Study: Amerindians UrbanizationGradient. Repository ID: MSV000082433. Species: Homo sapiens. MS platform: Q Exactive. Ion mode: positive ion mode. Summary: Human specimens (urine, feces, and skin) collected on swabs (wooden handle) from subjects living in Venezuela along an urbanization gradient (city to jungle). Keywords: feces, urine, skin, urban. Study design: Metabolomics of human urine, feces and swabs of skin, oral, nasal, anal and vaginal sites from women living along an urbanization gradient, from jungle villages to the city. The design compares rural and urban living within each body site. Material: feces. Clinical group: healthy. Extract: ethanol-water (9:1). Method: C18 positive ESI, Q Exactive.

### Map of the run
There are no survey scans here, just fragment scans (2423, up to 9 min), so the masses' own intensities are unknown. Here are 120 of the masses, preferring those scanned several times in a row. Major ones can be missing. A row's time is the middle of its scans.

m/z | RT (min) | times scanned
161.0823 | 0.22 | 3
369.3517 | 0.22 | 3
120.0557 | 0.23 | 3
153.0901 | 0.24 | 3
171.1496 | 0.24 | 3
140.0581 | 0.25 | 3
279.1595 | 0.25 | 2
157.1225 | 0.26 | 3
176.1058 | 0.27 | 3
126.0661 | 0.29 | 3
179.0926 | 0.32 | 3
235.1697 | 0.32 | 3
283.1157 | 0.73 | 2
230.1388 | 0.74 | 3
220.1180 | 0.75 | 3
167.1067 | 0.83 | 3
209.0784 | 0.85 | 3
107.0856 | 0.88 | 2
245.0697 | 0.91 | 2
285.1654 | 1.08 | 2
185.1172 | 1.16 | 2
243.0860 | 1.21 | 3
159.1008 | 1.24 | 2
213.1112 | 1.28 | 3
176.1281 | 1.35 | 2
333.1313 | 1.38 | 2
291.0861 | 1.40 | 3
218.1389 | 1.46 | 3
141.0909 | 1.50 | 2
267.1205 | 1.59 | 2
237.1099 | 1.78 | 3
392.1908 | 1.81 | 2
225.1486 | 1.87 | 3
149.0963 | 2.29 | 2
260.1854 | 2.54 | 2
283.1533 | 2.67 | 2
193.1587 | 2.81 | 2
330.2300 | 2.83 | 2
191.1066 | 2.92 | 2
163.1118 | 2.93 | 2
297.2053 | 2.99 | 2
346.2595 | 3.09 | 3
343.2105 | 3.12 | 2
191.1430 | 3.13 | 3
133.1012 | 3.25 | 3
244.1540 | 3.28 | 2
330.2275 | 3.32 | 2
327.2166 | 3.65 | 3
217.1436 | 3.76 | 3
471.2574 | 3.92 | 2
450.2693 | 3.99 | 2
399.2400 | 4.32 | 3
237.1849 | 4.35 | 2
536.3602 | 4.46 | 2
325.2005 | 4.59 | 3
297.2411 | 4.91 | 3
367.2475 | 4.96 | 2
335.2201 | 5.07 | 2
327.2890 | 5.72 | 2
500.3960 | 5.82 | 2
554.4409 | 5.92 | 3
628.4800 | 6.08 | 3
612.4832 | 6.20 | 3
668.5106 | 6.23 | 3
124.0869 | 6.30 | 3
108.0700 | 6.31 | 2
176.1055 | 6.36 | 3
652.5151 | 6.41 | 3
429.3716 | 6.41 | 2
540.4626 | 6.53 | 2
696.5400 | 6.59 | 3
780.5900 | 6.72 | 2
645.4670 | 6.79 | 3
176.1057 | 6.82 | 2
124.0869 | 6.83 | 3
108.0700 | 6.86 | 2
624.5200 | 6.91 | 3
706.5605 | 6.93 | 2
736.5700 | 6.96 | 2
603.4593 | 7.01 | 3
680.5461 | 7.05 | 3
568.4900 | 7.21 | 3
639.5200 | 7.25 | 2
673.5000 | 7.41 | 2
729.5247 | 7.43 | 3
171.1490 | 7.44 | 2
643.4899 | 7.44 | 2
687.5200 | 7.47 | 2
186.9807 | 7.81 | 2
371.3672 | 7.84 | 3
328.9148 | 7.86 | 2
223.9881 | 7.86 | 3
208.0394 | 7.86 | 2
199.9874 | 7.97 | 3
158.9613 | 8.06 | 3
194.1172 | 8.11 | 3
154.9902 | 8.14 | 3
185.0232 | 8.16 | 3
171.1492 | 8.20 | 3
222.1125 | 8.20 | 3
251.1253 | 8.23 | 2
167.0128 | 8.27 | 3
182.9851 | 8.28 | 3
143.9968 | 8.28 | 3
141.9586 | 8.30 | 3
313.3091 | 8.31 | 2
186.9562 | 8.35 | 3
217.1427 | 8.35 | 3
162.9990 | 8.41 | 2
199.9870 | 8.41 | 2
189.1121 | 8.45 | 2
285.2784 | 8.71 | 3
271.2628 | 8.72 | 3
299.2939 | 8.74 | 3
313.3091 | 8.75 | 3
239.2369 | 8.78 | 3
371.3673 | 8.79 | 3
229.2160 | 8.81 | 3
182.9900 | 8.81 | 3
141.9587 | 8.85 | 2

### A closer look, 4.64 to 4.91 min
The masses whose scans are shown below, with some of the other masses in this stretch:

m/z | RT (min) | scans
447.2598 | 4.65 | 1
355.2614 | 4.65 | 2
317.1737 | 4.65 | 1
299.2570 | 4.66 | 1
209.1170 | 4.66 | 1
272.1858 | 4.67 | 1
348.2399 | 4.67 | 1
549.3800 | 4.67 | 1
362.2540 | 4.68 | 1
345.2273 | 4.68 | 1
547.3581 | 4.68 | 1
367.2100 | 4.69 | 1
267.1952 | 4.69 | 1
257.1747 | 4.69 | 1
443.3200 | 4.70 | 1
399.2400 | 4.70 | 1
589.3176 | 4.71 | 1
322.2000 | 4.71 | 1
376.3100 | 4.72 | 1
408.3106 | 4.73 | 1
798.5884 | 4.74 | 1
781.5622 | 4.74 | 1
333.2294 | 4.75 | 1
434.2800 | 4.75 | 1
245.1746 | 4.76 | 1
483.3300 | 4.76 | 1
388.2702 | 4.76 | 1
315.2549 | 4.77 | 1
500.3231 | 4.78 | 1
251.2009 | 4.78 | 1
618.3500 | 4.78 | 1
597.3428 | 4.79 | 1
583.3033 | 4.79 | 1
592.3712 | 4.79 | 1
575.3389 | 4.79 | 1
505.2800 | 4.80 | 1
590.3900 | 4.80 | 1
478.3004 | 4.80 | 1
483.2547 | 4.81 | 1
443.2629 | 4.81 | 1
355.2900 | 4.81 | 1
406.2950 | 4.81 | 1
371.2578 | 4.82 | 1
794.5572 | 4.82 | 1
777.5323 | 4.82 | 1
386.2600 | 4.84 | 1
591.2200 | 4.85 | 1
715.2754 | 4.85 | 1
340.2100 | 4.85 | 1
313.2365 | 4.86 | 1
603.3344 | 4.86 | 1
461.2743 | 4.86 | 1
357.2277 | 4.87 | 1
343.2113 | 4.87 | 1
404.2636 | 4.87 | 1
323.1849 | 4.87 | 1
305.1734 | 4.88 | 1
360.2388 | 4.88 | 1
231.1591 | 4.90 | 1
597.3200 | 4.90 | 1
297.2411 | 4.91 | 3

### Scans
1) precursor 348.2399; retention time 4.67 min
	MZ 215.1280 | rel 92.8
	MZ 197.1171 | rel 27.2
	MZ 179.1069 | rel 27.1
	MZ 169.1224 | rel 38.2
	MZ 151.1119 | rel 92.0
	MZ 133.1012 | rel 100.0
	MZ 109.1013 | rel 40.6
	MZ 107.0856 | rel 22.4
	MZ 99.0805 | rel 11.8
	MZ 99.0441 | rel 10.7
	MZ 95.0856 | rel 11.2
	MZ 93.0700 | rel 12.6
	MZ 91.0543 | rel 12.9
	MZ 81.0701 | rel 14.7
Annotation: Low-mass fragments fit 109.1013 C8H13+, 107.0856 C8H11+, 95.0856 C7H11+, 93.0700 C7H9+, 91.0543 C7H7+, 81.0701 C6H9+. Formula candidates: C17H34NO6+, score 0.31.

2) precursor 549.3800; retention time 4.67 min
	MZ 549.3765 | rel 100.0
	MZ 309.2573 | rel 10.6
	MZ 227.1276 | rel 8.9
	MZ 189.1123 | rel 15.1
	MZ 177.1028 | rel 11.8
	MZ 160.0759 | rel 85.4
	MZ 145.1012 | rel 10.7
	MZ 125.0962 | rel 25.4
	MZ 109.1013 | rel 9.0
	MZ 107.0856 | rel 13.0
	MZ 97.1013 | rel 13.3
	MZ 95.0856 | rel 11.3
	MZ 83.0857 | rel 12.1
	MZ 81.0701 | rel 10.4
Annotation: Best ion formula, uncertain: C32H53O7+. This ion alone may not settle the call.
Peaks:
81.0701: C6H9+
83.0857: C6H11+
95.0856: C7H11+
97.1013: C7H13+
107.0856: C8H11+
109.1013: C8H13+
145.1012: C11H13+
189.1123: C9H17O4+
227.1276: C12H19O4+
309.2573: C23H33+
549.3765: precursor

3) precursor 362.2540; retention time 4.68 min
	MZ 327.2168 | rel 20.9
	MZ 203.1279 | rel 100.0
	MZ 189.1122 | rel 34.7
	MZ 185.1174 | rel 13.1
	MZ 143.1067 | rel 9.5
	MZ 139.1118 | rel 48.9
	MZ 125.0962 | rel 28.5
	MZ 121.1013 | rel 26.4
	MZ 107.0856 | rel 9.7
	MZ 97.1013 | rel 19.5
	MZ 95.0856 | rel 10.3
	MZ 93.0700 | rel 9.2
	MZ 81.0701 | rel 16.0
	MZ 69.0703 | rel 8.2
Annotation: Likely formula C18H32O6 ([M+NH4]+, ion C18H36NO6+). This scan alone may not settle the call.
Peaks:
69.0703: C5H9+
81.0701: C6H9+
93.0700: C7H9+
95.0856: C7H11+
97.1013: C7H13+
107.0856: C8H11+
139.1118: C9H15O+
143.1067: C8H15O2+
185.1174: C10H17O3+
189.1122: C9H17O4+
203.1279: C10H19O4+
327.2168: C18H31O5+ (loss of H2O + NH3)

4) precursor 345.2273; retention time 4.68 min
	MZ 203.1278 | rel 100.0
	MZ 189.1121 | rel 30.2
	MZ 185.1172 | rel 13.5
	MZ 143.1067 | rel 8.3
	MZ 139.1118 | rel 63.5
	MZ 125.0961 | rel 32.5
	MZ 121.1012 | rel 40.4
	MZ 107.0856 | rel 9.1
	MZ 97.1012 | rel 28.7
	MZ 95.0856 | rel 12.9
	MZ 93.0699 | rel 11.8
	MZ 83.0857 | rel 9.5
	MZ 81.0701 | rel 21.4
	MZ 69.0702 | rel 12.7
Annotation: Comes out with scan 3, and the two masses fit one molecule, C18H32O6, as [M+NH4]+ there and [M+H]+ here. The ion is then C18H33O6+.
Peaks:
69.0702: C5H9+
81.0701: C6H9+
83.0857: C6H11+
93.0699: C7H9+
95.0856: C7H11+
97.1012: C7H13+
107.0856: C8H11+
139.1118: C9H15O+
143.1067: C8H15O2+
185.1172: C10H17O3+
189.1121: C9H17O4+
203.1278: C10H19O4+

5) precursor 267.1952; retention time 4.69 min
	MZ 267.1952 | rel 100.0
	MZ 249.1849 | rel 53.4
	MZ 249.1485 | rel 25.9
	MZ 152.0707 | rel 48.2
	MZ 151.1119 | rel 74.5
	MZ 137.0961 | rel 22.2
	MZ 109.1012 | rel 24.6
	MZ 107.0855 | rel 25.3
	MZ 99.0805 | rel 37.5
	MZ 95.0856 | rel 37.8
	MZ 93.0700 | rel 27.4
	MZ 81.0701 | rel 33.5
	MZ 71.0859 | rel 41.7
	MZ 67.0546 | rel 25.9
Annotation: Ion formula C16H27O3+; adduct and structure open.
Peaks:
67.0546: C5H7+
71.0859: C5H11+
81.0701: C6H9+
93.0700: C7H9+
95.0856: C7H11+
99.0805: C6H11O+
107.0855: C8H11+
109.1012: C8H13+
137.0961: C9H13O+
151.1119: C10H15O+
249.1849: C16H25O2+ (loss of H2O)
267.1952: precursor

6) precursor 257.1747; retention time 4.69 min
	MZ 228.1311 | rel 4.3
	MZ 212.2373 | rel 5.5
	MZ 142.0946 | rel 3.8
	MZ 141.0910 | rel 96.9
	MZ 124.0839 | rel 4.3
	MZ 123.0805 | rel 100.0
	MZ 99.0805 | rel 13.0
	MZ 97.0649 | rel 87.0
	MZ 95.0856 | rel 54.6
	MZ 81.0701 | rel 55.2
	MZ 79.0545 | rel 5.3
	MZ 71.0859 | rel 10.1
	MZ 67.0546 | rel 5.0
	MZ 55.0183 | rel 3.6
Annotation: Likely formula C14H24O4 ([M+H]+, ion C14H25O4+).
Peaks:
67.0546: C5H7+
71.0859: C5H11+
79.0545: C6H7+
81.0701: C6H9+
95.0856: C7H11+
97.0649: C6H9O+
99.0805: C6H11O+
141.0910: C8H13O2+

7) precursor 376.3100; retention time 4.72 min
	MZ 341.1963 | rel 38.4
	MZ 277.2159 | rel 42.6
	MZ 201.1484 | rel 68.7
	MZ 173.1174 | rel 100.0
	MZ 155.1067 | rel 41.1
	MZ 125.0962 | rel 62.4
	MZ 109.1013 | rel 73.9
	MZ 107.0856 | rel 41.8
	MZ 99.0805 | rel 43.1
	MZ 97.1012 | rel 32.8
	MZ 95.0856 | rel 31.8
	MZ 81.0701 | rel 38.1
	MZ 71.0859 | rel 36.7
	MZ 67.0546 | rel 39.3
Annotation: Low-mass fragments fit 109.1013 C8H13+, 107.0856 C8H11+, 97.1012 C7H13+, 95.0856 C7H11+, 81.0701 C6H9+, 71.0859 C5H11+, 67.0546 C5H7+.

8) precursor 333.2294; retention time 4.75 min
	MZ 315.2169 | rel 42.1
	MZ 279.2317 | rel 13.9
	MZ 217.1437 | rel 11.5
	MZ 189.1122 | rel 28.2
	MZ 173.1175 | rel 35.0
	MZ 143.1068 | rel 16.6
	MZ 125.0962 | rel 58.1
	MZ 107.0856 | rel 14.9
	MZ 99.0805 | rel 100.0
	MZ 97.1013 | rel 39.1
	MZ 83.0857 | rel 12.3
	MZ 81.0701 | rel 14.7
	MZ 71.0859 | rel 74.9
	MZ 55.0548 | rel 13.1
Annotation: Low-mass fragments fit 107.0856 C8H11+, 97.1013 C7H13+, 83.0857 C6H11+, 81.0701 C6H9+, 71.0859 C5H11+, 55.0548 C4H7+. Formula candidates: C18H29N4O2+, score 0.11.

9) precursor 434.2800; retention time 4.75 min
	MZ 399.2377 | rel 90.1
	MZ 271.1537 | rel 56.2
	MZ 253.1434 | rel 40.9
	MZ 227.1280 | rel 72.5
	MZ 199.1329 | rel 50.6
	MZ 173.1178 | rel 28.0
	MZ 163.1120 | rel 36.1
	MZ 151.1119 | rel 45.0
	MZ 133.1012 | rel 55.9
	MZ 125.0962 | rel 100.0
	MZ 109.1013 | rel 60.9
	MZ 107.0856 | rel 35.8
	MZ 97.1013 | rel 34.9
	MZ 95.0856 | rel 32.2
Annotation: Low-mass fragments fit 173.1178 C9H17O3+, 151.1119 C10H15O+, 109.1013 C8H13+, 107.0856 C8H11+, 97.1013 C7H13+, 95.0856 C7H11+.

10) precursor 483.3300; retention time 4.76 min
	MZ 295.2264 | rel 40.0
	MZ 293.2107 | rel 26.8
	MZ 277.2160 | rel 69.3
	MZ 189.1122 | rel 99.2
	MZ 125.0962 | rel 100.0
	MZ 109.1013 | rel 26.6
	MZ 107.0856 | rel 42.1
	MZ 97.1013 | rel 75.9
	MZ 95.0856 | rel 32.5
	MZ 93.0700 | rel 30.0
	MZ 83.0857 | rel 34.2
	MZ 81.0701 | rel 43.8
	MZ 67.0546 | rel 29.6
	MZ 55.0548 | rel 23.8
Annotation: Low-mass fragments fit 109.1013 C8H13+, 107.0856 C8H11+, 97.1013 C7H13+, 95.0856 C7H11+, 93.0700 C7H9+, 83.0857 C6H11+, 81.0701 C6H9+, 67.0546 C5H7+, 55.0548 C4H7+. Formula candidates: C27H47O7+, score 0.43; C25H48NaO7+, score 0.09. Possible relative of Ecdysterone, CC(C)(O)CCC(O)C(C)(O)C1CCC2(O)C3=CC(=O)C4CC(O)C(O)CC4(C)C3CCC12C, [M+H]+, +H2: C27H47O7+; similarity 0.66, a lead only.

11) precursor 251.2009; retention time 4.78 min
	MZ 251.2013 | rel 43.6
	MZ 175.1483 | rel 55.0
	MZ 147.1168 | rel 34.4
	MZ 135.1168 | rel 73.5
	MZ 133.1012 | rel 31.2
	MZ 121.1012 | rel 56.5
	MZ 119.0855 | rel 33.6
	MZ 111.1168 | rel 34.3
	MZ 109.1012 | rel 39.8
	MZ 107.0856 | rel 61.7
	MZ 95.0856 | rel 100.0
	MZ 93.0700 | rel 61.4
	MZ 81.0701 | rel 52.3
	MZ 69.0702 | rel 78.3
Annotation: Likely formula C16H26O2 ([M+H]+, ion C16H27O2+).
Peaks:
69.0702: C5H9+
81.0701: C6H9+
93.0700: C7H9+
95.0856: C7H11+
107.0856: C8H11+
109.1012: C8H13+
111.1168: C8H15+
119.0855: C9H11+
147.1168: C11H15+
175.1483: C13H19+ (loss of C3H8O2)
251.2013: precursor

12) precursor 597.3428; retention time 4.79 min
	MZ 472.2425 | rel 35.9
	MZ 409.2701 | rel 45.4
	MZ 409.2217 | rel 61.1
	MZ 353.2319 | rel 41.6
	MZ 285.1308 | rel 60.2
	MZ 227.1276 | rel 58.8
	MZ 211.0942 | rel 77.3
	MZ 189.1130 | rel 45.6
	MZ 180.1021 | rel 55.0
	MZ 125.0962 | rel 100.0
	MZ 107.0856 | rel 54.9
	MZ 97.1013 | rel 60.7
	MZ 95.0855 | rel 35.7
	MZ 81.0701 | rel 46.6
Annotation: Low-mass fragments fit 107.0856 C8H11+, 97.1013 C7H13+, 95.0855 C7H11+, 81.0701 C6H9+.

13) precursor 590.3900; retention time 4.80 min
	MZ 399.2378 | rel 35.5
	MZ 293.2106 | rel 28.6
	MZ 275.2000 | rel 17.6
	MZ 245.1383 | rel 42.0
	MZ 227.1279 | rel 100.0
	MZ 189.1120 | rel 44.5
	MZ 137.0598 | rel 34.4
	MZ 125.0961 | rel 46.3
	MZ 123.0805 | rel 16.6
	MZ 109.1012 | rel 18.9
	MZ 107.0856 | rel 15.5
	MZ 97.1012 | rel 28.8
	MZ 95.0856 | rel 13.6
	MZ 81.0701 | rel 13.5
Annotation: Formula candidates: C30H56NO10+, score 0.70. Under C30H56NO10+: fragments: 399.2378 C21H35O7+, 293.2106 C18H29O3+, 275.2000 C18H27O2+, 245.1383 C12H21O5+, 227.1279 C12H19O4+, 189.1120 C9H17O4+, 137.0598 C8H9O2+, 109.1012 C8H13+, 107.0856 C8H11+, 97.1012 C7H13+, 95.0856 C7H11+, 81.0701 C6H9+.

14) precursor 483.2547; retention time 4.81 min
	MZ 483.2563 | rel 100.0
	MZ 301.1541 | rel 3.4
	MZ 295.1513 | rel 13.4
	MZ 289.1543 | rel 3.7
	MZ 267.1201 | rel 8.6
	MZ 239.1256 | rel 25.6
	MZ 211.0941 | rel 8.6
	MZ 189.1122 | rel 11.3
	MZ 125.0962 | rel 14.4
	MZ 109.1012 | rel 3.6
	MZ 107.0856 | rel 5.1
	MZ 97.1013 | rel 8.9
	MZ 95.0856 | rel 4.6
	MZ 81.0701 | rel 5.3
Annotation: Best ion formula, uncertain: C23H40NaO9+.
Peaks:
81.0701: C6H9+
95.0856: C7H11+
97.1013: C7H13+
107.0856: C8H11+
109.1012: C8H13+
189.1122: C9H17O4+
211.0941: C9H16NaO4+
239.1256: C11H20NaO4+
267.1201: C12H20NaO5+
295.1513: C14H24NaO5+
483.2563: precursor

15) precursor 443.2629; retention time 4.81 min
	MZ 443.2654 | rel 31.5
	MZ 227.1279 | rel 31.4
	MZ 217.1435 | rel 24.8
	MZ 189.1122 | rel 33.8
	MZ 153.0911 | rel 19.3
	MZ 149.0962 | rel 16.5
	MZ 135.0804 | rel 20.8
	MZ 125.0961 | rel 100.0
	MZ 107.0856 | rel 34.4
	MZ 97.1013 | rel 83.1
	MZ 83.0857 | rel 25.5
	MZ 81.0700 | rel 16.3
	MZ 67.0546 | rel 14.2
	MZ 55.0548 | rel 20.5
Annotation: Best ion formula, uncertain: C23H39O8+.
Peaks:
55.0548: C4H7+
67.0546: C5H7+
81.0700: C6H9+
83.0857: C6H11+
97.1013: C7H13+
107.0856: C8H11+
135.0804: C9H11O+
149.0962: C10H13O+
153.0911: C9H13O2+
189.1122: C9H17O4+
217.1435: C11H21O4+
227.1279: C12H19O4+
443.2654: precursor

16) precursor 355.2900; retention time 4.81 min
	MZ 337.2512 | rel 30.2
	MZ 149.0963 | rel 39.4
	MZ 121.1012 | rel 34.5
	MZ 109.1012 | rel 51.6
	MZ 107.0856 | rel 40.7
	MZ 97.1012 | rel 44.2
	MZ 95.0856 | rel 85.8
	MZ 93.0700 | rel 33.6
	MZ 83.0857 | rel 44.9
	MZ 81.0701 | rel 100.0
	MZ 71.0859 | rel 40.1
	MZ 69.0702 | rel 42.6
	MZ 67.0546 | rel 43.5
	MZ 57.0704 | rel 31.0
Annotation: Low-mass fragments fit 109.1012 C8H13+, 107.0856 C8H11+, 97.1012 C7H13+, 95.0856 C7H11+, 93.0700 C7H9+, 83.0857 C6H11+, 81.0701 C6H9+, 71.0859 C5H11+, 69.0702 C5H9+, 67.0546 C5H7+, 57.0704 C4H9+.

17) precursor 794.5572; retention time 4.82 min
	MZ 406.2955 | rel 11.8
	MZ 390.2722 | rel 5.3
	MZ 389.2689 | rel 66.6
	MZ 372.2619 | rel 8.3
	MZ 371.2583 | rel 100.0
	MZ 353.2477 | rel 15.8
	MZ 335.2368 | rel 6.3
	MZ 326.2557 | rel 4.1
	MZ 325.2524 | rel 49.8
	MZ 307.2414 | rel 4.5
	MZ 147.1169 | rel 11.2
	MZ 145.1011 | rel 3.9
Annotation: Likely formula C24H36O4 ([2M+NH4]+, ion C48H76NO8+). Likely class: Steroids and steroid derivatives. This ion alone may not settle the call.
Peaks:
147.1169: C11H15+
307.2414: C23H31+
325.2524: C23H33O+
335.2368: C24H31O+
353.2477: C24H33O2+
371.2583: C24H35O3+
389.2689: C24H37O4+
406.2955: C24H40NO4+

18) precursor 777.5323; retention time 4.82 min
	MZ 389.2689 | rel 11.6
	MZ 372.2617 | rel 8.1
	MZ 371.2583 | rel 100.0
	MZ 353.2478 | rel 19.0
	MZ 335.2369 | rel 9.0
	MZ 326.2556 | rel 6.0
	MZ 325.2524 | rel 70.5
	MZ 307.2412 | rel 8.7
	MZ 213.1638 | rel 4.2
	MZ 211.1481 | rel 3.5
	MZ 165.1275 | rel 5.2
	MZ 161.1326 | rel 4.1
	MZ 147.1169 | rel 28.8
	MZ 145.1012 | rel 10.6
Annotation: Comes out with scan 17, and the two masses fit one molecule, C24H36O4, as [2M+NH4]+ there and [2M+H]+ here. The ion is then C48H73O8+.
Peaks:
145.1012: C11H13+
147.1169: C11H15+
161.1326: C12H17+
165.1275: C11H17O+
213.1638: C16H21+
307.2412: C23H31+
325.2524: C23H33O+
335.2369: C24H31O+
353.2478: C24H33O2+
371.2583: C24H35O3+
389.2689: C24H37O4+

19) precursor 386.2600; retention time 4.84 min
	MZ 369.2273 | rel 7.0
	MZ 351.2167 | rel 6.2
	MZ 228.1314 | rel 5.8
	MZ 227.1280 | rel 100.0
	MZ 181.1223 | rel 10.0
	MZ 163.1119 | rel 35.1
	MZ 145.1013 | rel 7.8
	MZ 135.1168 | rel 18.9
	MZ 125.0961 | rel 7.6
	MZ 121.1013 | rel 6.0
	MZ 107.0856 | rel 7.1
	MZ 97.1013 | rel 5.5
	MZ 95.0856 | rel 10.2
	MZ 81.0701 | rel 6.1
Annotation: Low-mass fragments fit 145.1013 C11H13+, 107.0856 C8H11+, 97.1013 C7H13+, 95.0856 C7H11+, 81.0701 C6H9+.

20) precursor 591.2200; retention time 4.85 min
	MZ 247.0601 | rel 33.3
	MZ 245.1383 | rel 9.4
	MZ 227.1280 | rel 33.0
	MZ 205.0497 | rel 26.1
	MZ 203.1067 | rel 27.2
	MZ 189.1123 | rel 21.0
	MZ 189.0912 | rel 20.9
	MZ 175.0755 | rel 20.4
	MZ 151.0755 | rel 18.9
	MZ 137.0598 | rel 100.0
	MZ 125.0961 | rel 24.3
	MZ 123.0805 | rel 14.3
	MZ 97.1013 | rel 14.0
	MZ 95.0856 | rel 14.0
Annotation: Low-mass fragments fit 97.1013 C7H13+, 95.0856 C7H11+. Formula candidates: C33H35O10+, score 0.13.

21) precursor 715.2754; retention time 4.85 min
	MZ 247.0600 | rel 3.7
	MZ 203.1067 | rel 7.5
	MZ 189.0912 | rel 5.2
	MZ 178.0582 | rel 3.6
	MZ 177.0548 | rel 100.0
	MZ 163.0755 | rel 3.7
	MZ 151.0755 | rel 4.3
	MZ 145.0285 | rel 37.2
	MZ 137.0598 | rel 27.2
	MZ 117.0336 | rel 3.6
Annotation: Best ion formula, uncertain: C40H43O12+. Likely class: Dibenzylbutane lignans.
Peaks:
137.0598: C8H9O2+
145.0285: C9H5O2+
151.0755: C9H11O2+
177.0548: C10H9O3+
189.0912: C12H13O2+
203.1067: C13H15O2+

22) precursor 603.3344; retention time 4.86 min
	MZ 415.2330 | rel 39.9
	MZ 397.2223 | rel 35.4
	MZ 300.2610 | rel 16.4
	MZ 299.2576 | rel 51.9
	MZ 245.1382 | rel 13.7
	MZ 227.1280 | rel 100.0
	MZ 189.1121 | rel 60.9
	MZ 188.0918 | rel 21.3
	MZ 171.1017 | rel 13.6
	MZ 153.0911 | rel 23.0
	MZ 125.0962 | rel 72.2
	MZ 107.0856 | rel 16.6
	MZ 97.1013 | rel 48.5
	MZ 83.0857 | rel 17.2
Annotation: Best ion formula, uncertain: C30H51O12+.
Peaks:
83.0857: C6H11+
97.1013: C7H13+
107.0856: C8H11+
153.0911: C9H13O2+
171.1017: C9H15O3+
189.1121: C9H17O4+
227.1280: C12H19O4+
245.1382: C12H21O5+
299.2576: C18H35O3+
397.2223: C21H33O7+
415.2330: C21H35O8+

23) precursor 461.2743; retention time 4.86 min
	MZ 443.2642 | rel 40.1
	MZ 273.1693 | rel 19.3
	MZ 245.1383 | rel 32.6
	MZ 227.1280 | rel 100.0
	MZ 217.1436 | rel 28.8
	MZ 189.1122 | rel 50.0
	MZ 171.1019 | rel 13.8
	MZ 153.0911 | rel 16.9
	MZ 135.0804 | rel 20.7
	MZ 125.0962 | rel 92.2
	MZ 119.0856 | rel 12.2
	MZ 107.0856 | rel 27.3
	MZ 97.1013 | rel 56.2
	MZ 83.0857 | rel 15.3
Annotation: Likely formula C23H40O9 ([M+H]+, ion C23H41O9+). Likely class: Glycerolipids.
Peaks:
83.0857: C6H11+
97.1013: C7H13+
107.0856: C8H11+
119.0856: C9H11+
135.0804: C9H11O+
153.0911: C9H13O2+
171.1019: C9H15O3+
189.1122: C9H17O4+
217.1436: C11H21O4+
227.1280: C12H19O4+
245.1383: C12H21O5+
273.1693: C14H25O5+
443.2642: C23H39O8+ (loss of H2O)

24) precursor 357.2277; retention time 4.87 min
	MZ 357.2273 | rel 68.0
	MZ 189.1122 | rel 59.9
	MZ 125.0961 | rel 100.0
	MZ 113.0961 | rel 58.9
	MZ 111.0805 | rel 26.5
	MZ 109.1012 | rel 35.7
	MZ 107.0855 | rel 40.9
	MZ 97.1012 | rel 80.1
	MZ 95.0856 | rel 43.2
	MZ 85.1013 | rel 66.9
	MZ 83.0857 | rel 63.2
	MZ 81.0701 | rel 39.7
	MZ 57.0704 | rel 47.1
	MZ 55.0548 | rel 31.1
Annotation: Formula candidates: C19H33O6+, score 0.83. If right, neutral C19H32O6, [M+H]+. Under C19H33O6+: peaks explained: 189.1122 C9H17O4+, 113.0961 C7H13O+, 111.0805 C7H11O+, 109.1012 C8H13+, 107.0855 C8H11+, 97.1012 C7H13+, 95.0856 C7H11+, 85.1013 C6H13+, 83.0857 C6H11+, 81.0701 C6H9+, 57.0704 C4H9+, 55.0548 C4H7+.

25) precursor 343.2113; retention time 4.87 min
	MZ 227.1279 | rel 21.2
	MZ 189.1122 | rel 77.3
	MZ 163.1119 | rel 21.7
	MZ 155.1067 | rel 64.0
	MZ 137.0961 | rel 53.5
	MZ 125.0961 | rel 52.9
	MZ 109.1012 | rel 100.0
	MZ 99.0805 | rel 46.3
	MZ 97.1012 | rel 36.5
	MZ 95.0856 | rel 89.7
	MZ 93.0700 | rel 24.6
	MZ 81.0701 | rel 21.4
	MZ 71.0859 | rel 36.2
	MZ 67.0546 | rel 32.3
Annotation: Ion formula C18H31O6+; adduct and structure open.
Peaks:
67.0546: C5H7+
71.0859: C5H11+
81.0701: C6H9+
93.0700: C7H9+
95.0856: C7H11+
97.1012: C7H13+
99.0805: C6H11O+
109.1012: C8H13+
137.0961: C9H13O+
155.1067: C9H15O2+
163.1119: C11H15O+
189.1122: C9H17O4+
227.1279: C12H19O4+

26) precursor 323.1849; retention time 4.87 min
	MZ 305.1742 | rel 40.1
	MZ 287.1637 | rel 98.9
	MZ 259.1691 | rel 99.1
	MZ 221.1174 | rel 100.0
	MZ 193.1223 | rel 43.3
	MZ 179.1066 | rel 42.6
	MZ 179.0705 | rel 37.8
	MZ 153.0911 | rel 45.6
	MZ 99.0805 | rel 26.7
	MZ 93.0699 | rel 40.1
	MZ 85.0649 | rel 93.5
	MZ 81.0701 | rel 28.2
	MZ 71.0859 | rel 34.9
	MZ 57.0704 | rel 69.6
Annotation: Best ion formula, uncertain: C16H28NaO5+. This ion alone may not settle the call.
Peaks:
57.0704: C4H9+
71.0859: C5H11+
81.0701: C6H9+
85.0649: C5H9O+
93.0699: C7H9+
99.0805: C6H11O+
153.0911: C9H13O2+
179.1066: C11H15O2+
193.1223: C12H17O2+
221.1174: C13H17O3+
305.1742: C16H26NaO4+ (loss of H2O)

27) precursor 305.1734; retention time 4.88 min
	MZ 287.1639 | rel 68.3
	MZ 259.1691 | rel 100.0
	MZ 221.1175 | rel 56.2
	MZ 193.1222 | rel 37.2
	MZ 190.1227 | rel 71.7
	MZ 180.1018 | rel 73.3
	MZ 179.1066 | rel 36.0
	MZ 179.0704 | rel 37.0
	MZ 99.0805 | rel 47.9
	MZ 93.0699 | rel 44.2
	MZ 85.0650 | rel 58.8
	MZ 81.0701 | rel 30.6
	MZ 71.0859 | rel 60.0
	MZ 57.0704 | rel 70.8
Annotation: Best ion formula, uncertain: C18H25O4+.
Peaks:
57.0704: C4H9+
71.0859: C5H11+
81.0701: C6H9+
85.0650: C5H9O+
93.0699: C7H9+
99.0805: C6H11O+
179.0704: C10H11O3+
179.1066: C11H15O2+
193.1222: C12H17O2+
221.1175: C13H17O3+ (loss of C5H8O)
259.1691: C17H23O2+ (loss of CH2O2)
287.1639: C18H23O3+ (loss of H2O)

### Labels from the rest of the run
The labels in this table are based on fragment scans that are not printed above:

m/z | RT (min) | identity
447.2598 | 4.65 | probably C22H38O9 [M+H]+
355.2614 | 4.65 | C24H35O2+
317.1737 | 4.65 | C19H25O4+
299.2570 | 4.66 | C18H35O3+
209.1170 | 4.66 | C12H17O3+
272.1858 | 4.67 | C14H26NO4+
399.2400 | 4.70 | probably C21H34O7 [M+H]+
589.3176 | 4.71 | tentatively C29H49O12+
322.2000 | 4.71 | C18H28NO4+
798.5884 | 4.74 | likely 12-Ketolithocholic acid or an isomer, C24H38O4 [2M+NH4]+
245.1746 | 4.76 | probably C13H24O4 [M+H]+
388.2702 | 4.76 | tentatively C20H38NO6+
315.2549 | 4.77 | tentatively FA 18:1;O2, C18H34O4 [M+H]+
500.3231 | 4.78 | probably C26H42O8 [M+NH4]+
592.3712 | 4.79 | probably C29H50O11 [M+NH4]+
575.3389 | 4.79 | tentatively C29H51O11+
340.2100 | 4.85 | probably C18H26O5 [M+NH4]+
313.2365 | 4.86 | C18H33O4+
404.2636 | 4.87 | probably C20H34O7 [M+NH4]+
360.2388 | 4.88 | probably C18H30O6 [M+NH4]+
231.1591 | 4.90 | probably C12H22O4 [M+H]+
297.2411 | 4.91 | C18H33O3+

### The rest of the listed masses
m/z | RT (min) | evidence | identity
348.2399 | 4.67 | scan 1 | unknown
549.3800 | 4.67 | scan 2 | tentatively C32H53O7+
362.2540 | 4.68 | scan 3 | probably C18H32O6 [M+NH4]+
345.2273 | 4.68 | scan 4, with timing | probably [M+H]+ of the molecule that gives 362.2540 (C18H32O6)
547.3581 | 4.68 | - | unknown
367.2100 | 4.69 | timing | probably [M+Na]+ of the molecule that gives 362.2540 (C18H32O6)
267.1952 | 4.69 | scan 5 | C16H27O3+
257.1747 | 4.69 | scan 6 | probably C14H24O4 [M+H]+
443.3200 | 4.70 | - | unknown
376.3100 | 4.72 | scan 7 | unknown
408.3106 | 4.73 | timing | probably [M+NH4]+ of the molecule that gives 798.5884 (likely 12-Ketolithocholic acid or an isomer)
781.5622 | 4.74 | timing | probably [2M+H]+ of the molecule that gives 798.5884 (likely 12-Ketolithocholic acid or an isomer)
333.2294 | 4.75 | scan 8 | unknown
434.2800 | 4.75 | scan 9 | unknown
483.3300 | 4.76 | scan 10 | unknown
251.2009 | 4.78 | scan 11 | probably C16H26O2 [M+H]+
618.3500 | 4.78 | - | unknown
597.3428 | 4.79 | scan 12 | unknown
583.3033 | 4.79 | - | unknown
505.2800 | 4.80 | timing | probably [M+Na]+ of the molecule that gives 500.3231 (C26H42O8)
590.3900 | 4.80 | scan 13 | unknown
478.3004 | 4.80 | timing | probably [M+NH4]+ of the molecule that gives 461.2743 (C23H40O9)
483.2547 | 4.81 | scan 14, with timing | probably [M+Na]+ of the molecule that gives 461.2743 (C23H40O9)
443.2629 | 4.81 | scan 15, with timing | probably [M+H-H2O]+ of the molecule that gives 461.2743 (C23H40O9)
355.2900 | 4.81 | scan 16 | unknown
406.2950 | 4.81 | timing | probably [M+NH4]+ of the molecule that gives 794.5572 (C24H36O4)
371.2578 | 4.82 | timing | probably [M+H-H2O]+ of the molecule that gives 794.5572 (C24H36O4)
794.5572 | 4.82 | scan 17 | probably C24H36O4 [2M+NH4]+
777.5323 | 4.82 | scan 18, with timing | probably [2M+H]+ of the molecule that gives 794.5572 (C24H36O4)
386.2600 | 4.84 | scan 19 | unknown
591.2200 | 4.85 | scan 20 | unknown
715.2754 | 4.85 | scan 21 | tentatively C40H43O12+
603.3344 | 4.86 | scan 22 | tentatively C30H51O12+
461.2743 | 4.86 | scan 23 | probably C23H40O9 [M+H]+
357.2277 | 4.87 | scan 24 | unknown
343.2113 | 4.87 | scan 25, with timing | probably [M+H]+ of the molecule that gives 360.2388 (C18H30O6)
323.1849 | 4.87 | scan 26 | tentatively C16H28NaO5+
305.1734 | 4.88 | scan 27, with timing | probably [M+H-H2O]+ of the molecule that gives 340.2100 (C18H26O5)
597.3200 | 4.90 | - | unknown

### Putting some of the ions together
- At 4.68 min, 3 masses probably come from one molecule, C18H32O6: 362.2540 [M+NH4]+, 345.2273 [M+H]+ and 367.2100 [M+Na]+.
- At 4.74 min, 3 masses probably come from one molecule, likely 12-Ketolithocholic acid or an isomer (C24H38O4): 798.5884 [2M+NH4]+, 408.3106 [M+NH4]+ and 781.5622 [2M+H]+.
- At 4.78 min, 2 masses probably come from one molecule, C26H42O8: 500.3231 [M+NH4]+ and 505.2800 [M+Na]+.
- At 4.82 min, 4 masses probably come from one molecule, C24H36O4: 794.5572 [2M+NH4]+, 406.2950 [M+NH4]+, 371.2578 [M+H-H2O]+ and 777.5323 [2M+H]+.
- At 4.85 min, 2 masses probably come from one molecule, C18H26O5: 340.2100 [M+NH4]+ and 305.1734 [M+H-H2O]+.
- At 4.86 min, 4 masses probably come from one molecule, C23H40O9: 461.2743 [M+H]+, 483.2547 [M+Na]+, 478.3004 [M+NH4]+ and 443.2629 [M+H-H2O]+.
- At 4.88 min, 2 masses probably come from one molecule, C18H30O6: 360.2388 [M+NH4]+ and 343.2113 [M+H]+.